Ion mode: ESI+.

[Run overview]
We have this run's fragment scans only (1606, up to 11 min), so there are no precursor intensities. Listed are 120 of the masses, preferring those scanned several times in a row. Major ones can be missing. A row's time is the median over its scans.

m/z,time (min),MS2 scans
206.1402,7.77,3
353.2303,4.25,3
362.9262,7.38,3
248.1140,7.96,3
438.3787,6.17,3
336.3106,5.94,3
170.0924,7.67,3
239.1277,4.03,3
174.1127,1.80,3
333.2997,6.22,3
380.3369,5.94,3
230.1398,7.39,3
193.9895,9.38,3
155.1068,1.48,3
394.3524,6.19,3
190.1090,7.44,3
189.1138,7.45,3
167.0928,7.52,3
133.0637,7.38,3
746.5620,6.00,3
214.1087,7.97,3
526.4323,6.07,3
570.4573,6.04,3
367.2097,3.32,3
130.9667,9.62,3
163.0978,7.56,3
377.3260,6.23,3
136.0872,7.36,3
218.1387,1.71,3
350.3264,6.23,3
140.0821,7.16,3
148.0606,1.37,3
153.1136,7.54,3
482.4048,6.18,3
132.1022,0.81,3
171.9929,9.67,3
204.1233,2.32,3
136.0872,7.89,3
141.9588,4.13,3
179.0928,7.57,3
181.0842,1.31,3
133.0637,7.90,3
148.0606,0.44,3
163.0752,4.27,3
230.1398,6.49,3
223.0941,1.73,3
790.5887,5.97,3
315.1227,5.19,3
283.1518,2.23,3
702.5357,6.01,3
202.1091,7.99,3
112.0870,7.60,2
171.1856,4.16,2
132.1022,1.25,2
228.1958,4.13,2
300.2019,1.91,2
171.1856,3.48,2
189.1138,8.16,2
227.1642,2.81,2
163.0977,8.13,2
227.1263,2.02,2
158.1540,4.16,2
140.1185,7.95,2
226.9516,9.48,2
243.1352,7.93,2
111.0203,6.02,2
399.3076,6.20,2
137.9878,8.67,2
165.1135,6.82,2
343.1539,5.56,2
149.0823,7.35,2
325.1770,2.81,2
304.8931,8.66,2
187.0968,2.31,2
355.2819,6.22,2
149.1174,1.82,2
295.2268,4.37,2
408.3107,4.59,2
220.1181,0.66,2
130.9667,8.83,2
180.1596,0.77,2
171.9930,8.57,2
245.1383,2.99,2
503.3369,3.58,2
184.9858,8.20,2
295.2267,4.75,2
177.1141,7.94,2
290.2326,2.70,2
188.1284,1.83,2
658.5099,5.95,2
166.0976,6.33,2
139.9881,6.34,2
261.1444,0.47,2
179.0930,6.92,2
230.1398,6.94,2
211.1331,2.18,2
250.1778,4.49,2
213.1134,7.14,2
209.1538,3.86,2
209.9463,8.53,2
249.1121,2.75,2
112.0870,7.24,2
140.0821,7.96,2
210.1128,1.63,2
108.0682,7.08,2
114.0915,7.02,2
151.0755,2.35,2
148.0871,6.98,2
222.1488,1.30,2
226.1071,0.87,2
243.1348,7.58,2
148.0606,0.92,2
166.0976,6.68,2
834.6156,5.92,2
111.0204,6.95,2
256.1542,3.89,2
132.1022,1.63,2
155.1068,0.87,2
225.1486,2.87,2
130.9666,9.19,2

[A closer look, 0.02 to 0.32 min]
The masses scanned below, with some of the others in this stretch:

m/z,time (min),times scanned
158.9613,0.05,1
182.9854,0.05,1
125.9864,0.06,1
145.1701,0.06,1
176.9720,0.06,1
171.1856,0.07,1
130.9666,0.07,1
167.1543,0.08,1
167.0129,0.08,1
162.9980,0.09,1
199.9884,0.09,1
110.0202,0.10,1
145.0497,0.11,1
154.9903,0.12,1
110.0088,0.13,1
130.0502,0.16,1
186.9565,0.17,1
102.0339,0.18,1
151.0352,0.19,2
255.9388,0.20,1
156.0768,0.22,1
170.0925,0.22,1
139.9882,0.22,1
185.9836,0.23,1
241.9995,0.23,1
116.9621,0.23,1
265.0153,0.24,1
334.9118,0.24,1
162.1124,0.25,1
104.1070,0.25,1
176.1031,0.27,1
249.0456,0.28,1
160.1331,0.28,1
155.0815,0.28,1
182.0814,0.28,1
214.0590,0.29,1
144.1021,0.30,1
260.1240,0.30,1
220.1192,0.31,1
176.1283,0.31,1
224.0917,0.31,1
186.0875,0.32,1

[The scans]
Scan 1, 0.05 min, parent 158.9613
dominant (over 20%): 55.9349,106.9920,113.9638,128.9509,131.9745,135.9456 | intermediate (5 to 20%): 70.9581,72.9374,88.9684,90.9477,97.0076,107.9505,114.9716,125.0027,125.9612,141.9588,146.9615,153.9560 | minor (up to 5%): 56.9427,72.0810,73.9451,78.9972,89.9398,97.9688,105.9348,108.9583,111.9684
Likely salt cluster ion. Confidence 0.80.

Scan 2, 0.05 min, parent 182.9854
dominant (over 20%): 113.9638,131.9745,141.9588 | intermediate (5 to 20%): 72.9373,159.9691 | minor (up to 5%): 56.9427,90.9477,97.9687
Likely inorganic or metal-containing ion. Confidence 0.80.

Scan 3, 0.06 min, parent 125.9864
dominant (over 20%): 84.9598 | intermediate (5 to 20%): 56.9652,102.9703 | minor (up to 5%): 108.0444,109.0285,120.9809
Probably not a sample metabolite as such: calcium adduct ion, CaC3H4NO2+. Confidence 0.65.

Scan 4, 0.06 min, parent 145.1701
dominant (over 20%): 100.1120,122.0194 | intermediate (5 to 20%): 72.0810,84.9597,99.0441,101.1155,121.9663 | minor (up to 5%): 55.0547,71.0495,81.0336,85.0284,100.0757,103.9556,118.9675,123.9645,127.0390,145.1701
C8H21N2+; most likely C8H20N2 as [M+H]+. No structure assigned. Confidence 0.96.
Peak formulas, by exact mass:
72.0810 C4H10N+ (loss of C4H11N)
100.1120 C6H14N+ (loss of C2H7N)
145.1701 C8H21N2+ (precursor)

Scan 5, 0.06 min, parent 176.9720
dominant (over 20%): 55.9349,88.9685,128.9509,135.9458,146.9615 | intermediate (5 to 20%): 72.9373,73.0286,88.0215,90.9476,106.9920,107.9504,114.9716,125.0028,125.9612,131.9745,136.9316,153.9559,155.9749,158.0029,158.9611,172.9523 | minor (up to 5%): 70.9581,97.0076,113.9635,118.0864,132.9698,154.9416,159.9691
Likely inorganic or metal-containing ion. Confidence 0.80.

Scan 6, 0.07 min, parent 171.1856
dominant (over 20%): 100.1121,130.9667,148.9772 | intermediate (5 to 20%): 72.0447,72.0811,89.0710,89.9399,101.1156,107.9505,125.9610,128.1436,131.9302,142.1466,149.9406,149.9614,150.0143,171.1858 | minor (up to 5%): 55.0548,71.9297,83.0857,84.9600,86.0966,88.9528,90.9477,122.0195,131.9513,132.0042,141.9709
The ion is C10H23N2+. This scan alone may not settle the call. Much of the strong signal is not assigned to this ion.

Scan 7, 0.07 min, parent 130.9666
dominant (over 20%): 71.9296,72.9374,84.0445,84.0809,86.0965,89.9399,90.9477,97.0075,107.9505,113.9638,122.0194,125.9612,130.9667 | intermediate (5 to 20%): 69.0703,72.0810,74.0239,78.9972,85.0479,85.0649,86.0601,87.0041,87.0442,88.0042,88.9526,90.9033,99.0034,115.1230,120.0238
Probably not a sample metabolite as such: iron adduct ion, FeC2H5NO2+. Confidence 0.97.

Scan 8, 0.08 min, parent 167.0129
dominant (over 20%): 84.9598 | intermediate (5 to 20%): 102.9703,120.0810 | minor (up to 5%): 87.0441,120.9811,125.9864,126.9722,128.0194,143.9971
Likely inorganic or metal-containing ion. Confidence 0.80.

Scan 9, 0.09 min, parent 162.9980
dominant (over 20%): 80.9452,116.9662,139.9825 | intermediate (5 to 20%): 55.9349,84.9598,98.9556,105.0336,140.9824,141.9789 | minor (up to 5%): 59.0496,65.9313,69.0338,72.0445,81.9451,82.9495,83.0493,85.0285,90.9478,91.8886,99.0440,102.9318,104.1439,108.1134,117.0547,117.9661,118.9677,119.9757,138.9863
Likely inorganic or metal-containing ion. Confidence 0.80.

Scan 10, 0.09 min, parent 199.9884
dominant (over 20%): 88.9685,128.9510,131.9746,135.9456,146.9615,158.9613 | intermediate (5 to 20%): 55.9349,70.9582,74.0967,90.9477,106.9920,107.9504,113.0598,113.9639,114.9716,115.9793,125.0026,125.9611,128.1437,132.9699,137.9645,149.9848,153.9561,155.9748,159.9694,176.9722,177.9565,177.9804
Likely inorganic or metal-containing ion. Confidence 0.80.

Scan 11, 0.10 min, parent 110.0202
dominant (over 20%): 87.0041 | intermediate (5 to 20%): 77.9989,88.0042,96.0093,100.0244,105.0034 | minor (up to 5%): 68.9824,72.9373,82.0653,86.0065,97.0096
Likely inorganic or metal-containing ion. This scan alone may not settle the call. Confidence 0.89.

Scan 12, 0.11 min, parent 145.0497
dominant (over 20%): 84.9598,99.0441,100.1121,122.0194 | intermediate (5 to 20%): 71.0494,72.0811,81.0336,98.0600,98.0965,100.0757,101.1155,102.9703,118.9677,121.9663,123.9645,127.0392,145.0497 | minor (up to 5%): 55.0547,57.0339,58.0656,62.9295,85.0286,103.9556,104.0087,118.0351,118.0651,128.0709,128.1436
The ion is C6H9O4+. Much of the strong signal is not assigned to this ion.

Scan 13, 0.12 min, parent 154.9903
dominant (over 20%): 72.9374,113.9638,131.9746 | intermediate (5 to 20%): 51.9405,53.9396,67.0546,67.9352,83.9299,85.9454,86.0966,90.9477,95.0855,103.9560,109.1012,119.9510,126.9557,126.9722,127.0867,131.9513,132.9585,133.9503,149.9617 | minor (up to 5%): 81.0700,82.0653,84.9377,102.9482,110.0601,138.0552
Likely inorganic or metal-containing ion. Confidence 0.80.

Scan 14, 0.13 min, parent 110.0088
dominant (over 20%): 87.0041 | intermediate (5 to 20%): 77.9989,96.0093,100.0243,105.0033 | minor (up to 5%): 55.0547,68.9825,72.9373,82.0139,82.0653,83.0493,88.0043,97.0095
Probably not a sample metabolite as such: magnesium adduct ion, MgC3H4NO2+. Confidence 0.94.

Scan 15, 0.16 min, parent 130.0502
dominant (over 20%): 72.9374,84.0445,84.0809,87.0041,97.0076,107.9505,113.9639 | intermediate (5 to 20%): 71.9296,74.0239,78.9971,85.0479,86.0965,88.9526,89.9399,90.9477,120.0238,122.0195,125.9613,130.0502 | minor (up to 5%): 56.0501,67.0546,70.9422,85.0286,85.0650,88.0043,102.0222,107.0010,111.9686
C5H8NO3+; most likely C5H7NO3 as [M+H]+. No structure assigned. Much of the strong signal is not assigned to this ion.

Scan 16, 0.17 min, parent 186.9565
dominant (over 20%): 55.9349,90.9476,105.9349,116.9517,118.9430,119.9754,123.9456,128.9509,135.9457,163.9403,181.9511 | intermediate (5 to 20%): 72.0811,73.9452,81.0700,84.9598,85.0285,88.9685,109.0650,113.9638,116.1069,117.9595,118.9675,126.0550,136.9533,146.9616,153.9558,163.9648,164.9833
Likely inorganic or metal-containing ion. Confidence 0.80.

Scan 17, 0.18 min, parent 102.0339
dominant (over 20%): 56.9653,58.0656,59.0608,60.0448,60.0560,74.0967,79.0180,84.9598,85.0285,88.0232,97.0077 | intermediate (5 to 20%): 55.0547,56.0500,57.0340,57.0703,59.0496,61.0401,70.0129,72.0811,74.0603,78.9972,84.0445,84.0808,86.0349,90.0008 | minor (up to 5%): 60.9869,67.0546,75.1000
No annotation.

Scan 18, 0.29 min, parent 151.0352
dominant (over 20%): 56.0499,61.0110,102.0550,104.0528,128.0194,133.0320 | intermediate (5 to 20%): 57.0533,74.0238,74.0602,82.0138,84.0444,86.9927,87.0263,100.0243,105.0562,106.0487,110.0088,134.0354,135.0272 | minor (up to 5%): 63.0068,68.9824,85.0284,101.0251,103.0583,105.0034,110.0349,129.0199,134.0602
Probably not a sample metabolite as such: magnesium adduct ion, MgC5H7N2O2+. This scan alone may not settle the call. Confidence 0.77.

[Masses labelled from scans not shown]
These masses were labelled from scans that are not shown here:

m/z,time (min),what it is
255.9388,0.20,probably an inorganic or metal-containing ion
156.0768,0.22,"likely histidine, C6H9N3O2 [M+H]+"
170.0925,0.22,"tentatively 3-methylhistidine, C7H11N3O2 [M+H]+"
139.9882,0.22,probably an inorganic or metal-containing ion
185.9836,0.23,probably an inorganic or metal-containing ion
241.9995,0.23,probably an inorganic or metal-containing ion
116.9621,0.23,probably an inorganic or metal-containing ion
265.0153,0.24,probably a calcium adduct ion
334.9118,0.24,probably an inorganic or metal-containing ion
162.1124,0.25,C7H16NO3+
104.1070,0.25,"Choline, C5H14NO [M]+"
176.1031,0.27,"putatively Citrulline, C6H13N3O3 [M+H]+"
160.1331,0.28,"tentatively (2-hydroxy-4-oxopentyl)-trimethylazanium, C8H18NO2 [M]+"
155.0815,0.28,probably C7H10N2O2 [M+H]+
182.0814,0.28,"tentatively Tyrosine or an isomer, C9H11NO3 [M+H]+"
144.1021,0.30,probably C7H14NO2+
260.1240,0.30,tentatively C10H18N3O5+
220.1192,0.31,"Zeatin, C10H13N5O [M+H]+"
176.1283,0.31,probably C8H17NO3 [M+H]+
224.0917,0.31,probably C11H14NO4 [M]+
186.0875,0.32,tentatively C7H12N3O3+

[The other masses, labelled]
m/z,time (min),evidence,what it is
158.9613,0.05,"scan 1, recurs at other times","probably a salt cluster ion (perhaps background, or a peak's tail)"
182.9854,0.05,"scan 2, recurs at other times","probably an inorganic or metal-containing ion (perhaps background, or a peak's tail)"
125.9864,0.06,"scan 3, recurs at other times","probably a calcium adduct ion (perhaps background, or a peak's tail)"
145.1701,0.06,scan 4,probably C8H20N2 [M+H]+
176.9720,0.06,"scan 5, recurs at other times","probably an inorganic or metal-containing ion (perhaps background, or a peak's tail)"
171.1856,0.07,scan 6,probably C10H23N2+ (the spectrum may be mixed)
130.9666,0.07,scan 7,probably an iron adduct ion
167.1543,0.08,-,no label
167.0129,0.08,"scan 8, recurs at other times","probably an inorganic or metal-containing ion (perhaps background, or a peak's tail)"
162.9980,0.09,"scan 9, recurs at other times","probably an inorganic or metal-containing ion (perhaps background, or a peak's tail)"
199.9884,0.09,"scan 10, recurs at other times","probably an inorganic or metal-containing ion (perhaps background, or a peak's tail)"
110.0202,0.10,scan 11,probably an inorganic or metal-containing ion
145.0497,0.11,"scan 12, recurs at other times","probably C6H9O4+ (the spectrum may be mixed) (perhaps background, or a peak's tail)"
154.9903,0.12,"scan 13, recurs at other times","probably an inorganic or metal-containing ion (perhaps background, or a peak's tail)"
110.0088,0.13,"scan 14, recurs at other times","probably a magnesium adduct ion (perhaps background, or a peak's tail)"
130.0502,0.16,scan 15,probably C5H7NO3 [M+H]+ (the spectrum may be mixed)
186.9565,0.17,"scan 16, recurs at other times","probably an inorganic or metal-containing ion (perhaps background, or a peak's tail)"
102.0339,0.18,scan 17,no label
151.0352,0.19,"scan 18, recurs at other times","probably a magnesium adduct ion (perhaps background, or a peak's tail)"
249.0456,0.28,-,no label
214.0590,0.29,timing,probably [M+K]+ of the molecule that gives 176.1031 (putatively Citrulline)

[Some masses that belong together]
- At 0.27 min, 2 masses probably come from one molecule, putatively Citrulline (C6H13N3O3): 176.1031 [M+H]+ and 214.0590 [M+K]+.